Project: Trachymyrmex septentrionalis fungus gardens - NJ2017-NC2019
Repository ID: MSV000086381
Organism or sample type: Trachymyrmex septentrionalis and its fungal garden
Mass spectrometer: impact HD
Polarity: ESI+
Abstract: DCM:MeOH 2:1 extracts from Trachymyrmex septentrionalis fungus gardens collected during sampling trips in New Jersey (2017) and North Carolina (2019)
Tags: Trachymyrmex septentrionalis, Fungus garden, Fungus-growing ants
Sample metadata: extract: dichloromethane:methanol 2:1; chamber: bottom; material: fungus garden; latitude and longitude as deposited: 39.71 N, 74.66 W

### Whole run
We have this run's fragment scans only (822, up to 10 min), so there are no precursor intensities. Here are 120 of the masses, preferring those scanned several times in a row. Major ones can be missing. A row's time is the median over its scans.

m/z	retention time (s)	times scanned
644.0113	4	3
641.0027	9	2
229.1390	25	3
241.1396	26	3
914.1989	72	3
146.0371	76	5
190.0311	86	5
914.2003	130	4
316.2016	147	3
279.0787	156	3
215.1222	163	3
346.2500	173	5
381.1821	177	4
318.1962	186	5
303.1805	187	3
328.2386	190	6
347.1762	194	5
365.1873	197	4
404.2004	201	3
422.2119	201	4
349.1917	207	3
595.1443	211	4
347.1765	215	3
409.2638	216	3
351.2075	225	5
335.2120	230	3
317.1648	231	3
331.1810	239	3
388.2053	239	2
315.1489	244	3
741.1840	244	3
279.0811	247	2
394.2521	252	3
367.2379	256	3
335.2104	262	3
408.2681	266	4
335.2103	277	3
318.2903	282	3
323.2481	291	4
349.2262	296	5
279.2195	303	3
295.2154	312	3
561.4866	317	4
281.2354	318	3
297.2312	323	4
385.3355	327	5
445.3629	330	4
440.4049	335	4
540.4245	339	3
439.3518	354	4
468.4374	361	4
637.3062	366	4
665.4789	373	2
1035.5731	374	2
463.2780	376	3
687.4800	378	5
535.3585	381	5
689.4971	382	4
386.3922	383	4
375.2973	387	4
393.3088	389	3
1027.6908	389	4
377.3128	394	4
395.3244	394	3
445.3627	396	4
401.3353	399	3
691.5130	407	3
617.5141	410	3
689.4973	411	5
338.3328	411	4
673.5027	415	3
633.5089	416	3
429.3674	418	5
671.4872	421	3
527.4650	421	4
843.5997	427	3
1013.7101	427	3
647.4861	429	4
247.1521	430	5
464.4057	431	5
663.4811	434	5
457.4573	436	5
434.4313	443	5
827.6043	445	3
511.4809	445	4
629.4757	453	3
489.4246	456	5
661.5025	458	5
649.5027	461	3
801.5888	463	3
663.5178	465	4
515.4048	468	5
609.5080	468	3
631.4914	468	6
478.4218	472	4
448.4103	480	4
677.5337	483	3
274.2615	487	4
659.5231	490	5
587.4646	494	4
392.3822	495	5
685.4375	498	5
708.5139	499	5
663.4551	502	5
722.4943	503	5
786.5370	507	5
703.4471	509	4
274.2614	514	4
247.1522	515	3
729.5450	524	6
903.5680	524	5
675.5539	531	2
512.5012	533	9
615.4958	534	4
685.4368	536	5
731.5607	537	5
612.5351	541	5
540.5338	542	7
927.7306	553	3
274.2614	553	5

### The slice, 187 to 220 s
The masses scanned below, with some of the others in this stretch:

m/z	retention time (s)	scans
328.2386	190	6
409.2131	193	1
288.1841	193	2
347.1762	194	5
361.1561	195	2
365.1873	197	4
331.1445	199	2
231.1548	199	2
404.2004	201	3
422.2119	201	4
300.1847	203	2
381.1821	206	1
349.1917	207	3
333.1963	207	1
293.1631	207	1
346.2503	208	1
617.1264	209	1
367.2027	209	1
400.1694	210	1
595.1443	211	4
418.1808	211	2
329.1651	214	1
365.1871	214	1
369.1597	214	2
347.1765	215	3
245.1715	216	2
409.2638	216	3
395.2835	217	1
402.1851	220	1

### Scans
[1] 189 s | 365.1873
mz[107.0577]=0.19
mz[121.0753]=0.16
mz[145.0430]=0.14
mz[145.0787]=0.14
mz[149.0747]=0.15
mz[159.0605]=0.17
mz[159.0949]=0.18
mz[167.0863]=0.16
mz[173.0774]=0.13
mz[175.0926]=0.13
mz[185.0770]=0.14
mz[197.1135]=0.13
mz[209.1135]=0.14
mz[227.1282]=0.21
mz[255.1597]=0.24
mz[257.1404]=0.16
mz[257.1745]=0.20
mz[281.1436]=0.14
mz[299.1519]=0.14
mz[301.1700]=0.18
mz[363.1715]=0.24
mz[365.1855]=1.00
Mass differences fit CH2O2 + H2O to 301.1700. Ion formula probably C22H25N2O3+. A better scan would help confirm this.

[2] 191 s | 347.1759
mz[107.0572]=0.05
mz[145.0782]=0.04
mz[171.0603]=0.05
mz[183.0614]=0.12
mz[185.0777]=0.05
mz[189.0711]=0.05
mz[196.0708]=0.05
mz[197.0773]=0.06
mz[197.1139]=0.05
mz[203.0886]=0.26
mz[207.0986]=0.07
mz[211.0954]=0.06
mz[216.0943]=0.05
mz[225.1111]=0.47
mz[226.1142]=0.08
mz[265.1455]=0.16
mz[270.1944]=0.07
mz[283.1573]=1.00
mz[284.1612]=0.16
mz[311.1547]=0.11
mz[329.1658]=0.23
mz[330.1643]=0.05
Mass differences fit H2O to 329.1658, 2 H2O to 311.1547. Ion formula probably C22H23N2O2+. Another ion of the same compound would help confirm this. Confidence 0.79.

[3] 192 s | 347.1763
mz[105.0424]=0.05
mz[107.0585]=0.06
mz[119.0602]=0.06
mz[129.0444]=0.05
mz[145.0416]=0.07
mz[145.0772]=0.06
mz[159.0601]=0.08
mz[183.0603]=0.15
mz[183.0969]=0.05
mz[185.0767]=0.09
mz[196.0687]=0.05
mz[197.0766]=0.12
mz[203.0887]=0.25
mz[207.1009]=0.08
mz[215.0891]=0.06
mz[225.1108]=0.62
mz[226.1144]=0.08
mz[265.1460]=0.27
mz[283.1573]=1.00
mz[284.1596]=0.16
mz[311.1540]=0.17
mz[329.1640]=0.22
Mass differences fit H2O to 329.1640, 2 H2O to 311.1540. Ion formula probably C22H23N2O2+. Another ion of the same compound would help confirm this. Confidence 0.79.

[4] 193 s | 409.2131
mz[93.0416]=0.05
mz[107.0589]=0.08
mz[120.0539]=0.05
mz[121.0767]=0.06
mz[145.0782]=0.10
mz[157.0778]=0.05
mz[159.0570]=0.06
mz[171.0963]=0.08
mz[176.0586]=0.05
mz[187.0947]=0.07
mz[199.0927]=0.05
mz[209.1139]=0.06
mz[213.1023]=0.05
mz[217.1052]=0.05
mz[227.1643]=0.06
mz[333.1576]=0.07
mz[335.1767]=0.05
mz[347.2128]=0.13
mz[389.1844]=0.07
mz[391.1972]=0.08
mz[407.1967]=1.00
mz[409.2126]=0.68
Fragment formulas: 347.2128 C23H27N2O+, 227.1643 C13H23O3+, 213.1023 C13H13N2O+, 121.0767 C7H9N2+. Ion formula probably C24H29N2O4+.

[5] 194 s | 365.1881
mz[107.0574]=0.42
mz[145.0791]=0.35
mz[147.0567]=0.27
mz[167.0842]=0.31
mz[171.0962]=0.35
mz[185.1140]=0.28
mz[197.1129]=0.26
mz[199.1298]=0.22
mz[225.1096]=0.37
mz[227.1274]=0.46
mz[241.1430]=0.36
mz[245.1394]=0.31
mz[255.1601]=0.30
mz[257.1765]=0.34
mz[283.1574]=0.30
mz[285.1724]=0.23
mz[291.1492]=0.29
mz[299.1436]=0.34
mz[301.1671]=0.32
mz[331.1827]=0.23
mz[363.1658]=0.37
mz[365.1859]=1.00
Ion formula probably C22H25N2O3+. A better scan would help confirm this.

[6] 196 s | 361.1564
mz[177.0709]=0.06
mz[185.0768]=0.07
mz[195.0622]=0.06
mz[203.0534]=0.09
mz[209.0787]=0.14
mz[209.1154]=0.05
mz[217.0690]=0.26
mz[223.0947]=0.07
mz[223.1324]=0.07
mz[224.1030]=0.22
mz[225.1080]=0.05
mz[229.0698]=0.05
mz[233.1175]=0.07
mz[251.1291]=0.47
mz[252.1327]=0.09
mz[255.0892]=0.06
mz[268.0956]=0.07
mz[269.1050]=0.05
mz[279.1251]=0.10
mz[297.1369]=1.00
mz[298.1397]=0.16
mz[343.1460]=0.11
Mass differences fit H2O to 343.1460. Ion formula probably C19H22FN2O4+. A better scan would help confirm this.

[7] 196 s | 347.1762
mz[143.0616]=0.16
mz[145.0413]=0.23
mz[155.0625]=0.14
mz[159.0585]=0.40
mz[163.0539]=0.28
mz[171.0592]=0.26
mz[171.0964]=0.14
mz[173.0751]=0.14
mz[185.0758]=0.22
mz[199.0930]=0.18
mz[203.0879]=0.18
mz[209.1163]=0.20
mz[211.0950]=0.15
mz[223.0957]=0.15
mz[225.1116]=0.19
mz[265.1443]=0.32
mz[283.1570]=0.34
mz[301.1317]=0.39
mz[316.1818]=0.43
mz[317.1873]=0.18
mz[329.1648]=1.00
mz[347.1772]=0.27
Mass differences fit H2O to 329.1648. Ion formula probably C22H23N2O2+. Another ion of the same compound would help confirm this. Much of the strong signal is not assigned to this ion.

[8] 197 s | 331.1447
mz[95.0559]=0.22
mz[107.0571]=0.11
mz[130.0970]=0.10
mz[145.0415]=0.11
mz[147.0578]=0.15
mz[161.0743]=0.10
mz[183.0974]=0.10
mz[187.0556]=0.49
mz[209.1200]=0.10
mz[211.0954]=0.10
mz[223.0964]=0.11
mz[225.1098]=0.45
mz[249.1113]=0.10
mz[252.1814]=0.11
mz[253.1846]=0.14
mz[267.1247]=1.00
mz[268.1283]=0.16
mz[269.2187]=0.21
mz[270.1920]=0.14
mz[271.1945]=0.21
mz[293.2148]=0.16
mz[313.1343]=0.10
Mass differences fit H2O to 313.1343. No formula scored well. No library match.

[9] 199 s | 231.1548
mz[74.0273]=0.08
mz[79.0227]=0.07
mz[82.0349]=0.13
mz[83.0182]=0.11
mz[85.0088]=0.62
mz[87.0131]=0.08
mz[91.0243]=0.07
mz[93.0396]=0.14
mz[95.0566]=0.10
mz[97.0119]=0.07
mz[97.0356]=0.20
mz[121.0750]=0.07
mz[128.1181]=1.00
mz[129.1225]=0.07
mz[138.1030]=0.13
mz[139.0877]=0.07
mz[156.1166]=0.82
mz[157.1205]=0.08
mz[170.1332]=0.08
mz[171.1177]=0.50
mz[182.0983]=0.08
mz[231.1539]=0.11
Small ions: 128.1181 C6H14N3+. No formula scored well. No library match.

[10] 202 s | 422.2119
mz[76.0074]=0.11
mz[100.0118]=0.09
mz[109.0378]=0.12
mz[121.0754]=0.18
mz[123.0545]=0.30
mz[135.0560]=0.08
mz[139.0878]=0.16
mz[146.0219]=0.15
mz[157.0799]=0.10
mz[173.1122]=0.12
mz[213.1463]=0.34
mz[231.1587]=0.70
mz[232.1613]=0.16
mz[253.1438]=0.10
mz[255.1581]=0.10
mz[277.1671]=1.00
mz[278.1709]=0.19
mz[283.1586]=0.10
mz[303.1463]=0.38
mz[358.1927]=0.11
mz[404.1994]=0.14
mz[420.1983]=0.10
Mass differences fit H2O to 404.1994. No formula scored well. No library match.

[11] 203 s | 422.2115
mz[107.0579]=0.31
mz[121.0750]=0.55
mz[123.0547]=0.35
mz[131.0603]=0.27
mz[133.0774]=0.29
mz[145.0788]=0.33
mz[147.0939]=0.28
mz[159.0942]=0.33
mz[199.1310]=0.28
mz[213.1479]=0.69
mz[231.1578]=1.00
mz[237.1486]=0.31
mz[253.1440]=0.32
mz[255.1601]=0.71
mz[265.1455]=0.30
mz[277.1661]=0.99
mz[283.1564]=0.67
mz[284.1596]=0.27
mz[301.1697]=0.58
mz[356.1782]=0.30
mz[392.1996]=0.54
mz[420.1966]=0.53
Mass differences fit CH2O to 392.1996. Small ions: 131.0603 C8H7N2+. No formula scored well. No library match.

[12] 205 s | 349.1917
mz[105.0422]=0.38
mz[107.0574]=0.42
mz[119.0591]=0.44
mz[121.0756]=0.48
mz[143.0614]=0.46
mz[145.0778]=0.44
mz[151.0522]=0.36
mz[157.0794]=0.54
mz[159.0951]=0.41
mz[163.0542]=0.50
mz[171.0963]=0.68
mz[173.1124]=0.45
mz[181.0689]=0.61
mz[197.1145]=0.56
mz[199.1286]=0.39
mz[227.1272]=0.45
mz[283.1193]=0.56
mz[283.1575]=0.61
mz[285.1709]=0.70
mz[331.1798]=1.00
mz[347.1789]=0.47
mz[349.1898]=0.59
Mass differences fit H2O to 331.1798. Ion formula probably C22H25N2O2+. Another ion of the same compound would help confirm this. Much of the strong signal is not assigned to this ion.

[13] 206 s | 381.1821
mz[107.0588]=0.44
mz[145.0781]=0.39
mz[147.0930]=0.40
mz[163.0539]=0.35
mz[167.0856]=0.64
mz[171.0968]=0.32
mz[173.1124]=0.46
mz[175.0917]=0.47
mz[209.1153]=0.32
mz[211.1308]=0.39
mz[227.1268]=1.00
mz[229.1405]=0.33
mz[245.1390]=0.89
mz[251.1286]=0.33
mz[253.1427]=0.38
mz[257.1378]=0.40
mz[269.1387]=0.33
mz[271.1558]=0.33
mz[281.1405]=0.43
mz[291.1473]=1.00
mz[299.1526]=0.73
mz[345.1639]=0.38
Peaks explained: 253.1427 C14H21O4+, 251.1286 C14H19O4+, 227.1268 C12H19O4+, 167.0856 C13H11+, 163.0539 C13H7+. Ion formula probably C22H25N2O4+.

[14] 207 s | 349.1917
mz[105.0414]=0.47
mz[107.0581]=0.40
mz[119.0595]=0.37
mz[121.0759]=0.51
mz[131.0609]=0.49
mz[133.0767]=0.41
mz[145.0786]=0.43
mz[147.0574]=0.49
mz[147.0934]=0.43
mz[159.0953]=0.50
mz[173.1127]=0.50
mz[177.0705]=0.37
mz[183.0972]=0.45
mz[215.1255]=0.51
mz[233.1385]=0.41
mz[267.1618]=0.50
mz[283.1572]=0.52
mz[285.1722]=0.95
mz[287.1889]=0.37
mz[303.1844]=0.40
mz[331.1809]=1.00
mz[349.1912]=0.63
Mass differences fit H2O to 331.1809. Ion formula probably C22H25N2O2+. Another ion of the same compound would help confirm this. Much of the strong signal is not assigned to this ion.

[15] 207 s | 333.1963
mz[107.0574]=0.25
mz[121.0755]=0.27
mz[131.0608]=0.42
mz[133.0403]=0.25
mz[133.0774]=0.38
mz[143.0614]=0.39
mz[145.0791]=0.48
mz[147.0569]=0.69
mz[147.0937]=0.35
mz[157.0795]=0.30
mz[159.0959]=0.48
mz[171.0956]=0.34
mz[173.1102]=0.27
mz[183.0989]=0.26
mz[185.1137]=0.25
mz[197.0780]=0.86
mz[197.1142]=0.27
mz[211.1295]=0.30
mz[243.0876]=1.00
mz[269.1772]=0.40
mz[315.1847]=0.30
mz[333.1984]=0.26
Mass differences fit H2O to 315.1847. Small ions: 131.0608 C8H7N2+. No formula scored well. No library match.

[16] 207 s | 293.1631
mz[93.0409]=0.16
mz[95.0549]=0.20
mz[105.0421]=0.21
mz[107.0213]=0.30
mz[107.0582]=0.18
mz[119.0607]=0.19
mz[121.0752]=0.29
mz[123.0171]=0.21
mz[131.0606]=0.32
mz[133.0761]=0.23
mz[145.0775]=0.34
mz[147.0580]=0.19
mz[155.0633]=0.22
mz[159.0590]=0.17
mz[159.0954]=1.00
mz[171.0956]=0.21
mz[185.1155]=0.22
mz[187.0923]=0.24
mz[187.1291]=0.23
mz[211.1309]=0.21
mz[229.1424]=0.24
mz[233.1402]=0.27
Mass differences fit C2H4O2 to 233.1402. Small ions: 133.0761 C8H9N2+, 131.0606 C8H7N2+, 119.0607 C7H7N2+. No formula scored well. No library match.

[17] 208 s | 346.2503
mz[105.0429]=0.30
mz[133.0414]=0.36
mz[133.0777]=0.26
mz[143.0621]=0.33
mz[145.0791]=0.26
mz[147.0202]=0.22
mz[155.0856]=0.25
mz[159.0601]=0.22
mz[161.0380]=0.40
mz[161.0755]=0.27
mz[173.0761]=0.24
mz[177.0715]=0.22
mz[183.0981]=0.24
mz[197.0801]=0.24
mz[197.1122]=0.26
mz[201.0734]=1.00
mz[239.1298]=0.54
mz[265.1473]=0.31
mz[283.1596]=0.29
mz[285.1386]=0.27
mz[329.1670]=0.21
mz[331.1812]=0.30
Small ions: 155.0856 C12H11+. No formula scored well. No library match.

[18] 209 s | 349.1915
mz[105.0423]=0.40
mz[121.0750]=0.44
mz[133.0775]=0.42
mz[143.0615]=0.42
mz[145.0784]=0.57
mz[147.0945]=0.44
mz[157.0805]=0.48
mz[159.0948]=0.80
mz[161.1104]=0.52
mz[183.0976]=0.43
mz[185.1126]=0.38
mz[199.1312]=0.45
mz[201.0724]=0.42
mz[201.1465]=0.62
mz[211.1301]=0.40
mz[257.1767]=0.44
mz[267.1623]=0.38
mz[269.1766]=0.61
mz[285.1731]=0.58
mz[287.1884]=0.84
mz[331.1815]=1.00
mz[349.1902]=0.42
Ion formula probably C22H25N2O2+. Another ion of the same compound would help confirm this. Much of the strong signal is not assigned to this ion.

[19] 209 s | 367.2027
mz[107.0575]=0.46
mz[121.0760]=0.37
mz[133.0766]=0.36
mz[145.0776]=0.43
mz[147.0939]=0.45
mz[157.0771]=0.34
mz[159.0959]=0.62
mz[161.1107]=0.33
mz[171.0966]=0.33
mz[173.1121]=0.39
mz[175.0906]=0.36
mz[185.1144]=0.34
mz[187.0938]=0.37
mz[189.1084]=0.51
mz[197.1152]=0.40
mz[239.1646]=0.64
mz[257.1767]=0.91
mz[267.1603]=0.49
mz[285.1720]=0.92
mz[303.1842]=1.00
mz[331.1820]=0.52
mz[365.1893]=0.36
Mass differences fit 2 H2O to 331.1820. Assigned ions: 239.1646 C14H23O3+, 133.0766 C8H9N2+, 121.0760 C7H9N2+. Ion formula probably C22H27N2O3+.

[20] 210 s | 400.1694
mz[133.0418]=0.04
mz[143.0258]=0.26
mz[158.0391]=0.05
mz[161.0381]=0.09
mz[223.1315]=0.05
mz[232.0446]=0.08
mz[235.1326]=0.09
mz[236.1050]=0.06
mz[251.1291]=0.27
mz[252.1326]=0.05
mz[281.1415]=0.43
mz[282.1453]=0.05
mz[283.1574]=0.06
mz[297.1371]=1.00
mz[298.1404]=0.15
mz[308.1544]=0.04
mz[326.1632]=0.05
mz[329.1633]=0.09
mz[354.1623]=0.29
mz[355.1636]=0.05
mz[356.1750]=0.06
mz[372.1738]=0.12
Mass differences fit CO to 372.1738, CH2O2 to 354.1623. No formula scored well. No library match.

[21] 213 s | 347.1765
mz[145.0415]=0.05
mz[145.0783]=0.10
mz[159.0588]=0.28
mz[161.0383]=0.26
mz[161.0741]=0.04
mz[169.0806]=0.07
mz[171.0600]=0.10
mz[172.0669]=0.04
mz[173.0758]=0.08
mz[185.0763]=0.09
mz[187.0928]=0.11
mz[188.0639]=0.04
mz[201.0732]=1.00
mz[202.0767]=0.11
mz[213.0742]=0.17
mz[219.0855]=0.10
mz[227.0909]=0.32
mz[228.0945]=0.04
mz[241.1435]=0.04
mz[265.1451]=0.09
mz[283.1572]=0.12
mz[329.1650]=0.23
Mass differences fit H2O to 329.1650. Ion formula probably C22H23N2O2+. Another ion of the same compound would help confirm this. Much of the strong signal is not assigned to this ion.

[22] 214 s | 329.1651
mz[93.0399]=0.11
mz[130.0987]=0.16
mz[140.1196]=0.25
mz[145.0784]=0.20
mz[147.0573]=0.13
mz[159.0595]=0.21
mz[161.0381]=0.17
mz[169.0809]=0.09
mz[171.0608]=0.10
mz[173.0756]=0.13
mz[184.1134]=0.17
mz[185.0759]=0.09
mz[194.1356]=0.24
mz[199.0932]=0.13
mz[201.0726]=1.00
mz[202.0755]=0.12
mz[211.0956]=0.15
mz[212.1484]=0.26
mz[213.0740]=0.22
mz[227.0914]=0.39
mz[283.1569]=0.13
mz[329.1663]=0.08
No formula scored well. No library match.

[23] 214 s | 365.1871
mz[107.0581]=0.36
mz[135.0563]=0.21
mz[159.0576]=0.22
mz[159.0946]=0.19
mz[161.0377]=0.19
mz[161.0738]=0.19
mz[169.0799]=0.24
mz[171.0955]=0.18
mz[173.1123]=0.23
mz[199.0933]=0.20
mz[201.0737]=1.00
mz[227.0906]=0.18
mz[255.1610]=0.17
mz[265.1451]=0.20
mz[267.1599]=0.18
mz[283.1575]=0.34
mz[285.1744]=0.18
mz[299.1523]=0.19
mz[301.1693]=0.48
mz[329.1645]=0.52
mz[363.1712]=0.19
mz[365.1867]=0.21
Mass differences fit 2 H2O to 329.1645, CH2O2 + H2O to 301.1693. Ion formula probably C22H25N2O3+. A better scan would help confirm this.

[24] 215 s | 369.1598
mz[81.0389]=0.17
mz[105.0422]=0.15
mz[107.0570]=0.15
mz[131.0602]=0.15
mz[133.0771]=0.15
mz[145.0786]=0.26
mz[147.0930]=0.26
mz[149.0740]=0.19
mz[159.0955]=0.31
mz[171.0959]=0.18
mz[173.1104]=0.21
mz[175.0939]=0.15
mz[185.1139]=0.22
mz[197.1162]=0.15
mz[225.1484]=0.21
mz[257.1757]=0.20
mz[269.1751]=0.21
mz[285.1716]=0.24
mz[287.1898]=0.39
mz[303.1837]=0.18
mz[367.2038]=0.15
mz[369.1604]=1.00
Small ions: 131.0602 C8H7N2+. No formula scored well. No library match.

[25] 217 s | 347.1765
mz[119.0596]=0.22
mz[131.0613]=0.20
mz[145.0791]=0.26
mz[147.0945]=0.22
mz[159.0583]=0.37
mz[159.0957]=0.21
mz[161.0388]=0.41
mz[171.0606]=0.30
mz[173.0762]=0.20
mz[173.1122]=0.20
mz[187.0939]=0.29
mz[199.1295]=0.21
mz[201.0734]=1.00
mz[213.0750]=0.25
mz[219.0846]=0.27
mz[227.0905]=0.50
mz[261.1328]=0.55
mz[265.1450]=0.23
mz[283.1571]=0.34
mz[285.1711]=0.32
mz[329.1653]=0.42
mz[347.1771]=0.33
Mass differences fit H2O to 329.1653. Ion formula probably C22H23N2O2+. Another ion of the same compound would help confirm this. Much of the strong signal is not assigned to this ion.

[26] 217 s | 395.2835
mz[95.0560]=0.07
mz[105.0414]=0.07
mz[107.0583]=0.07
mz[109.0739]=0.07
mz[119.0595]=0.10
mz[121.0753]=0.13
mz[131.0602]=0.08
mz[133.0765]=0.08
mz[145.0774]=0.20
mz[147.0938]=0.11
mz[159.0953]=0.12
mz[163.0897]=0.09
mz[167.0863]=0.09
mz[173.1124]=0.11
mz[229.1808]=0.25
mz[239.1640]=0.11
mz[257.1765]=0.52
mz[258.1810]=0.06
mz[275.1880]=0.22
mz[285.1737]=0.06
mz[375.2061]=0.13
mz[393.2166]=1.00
Small ions: 133.0765 C8H9N2+, 131.0602 C8H7N2+. No formula scored well. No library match.

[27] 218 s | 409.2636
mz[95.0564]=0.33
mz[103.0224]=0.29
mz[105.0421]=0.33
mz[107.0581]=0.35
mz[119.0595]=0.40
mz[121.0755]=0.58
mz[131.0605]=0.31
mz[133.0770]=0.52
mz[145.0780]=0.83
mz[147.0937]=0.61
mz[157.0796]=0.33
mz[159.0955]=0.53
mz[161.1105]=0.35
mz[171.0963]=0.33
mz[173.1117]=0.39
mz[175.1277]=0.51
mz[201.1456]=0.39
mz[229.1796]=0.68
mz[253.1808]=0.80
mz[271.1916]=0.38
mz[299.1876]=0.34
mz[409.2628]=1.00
Small ions: 131.0605 C8H7N2+. No formula scored well. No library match.

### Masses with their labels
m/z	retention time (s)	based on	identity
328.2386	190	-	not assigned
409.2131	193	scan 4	tentatively C24H29N2O4+
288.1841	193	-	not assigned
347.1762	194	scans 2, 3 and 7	tentatively C22H23N2O2+
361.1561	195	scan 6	tentatively C19H22FN2O4+
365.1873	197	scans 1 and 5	tentatively C22H25N2O3+
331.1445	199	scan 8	not assigned
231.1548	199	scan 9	not assigned
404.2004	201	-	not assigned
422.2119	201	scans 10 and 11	not assigned
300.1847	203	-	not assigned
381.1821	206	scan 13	tentatively C22H25N2O4+
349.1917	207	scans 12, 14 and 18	tentatively C22H25N2O2+ (the spectrum may be mixed)
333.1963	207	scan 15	not assigned
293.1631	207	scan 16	not assigned
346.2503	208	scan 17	not assigned
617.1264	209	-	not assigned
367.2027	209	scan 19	tentatively C22H27N2O3+
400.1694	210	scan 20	not assigned
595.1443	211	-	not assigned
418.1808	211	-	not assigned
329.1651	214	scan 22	not assigned
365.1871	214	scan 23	tentatively C22H25N2O3+
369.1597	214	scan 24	not assigned
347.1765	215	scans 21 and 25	tentatively C22H23N2O2+ (the spectrum may be mixed)
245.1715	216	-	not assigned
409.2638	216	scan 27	not assigned
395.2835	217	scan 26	not assigned
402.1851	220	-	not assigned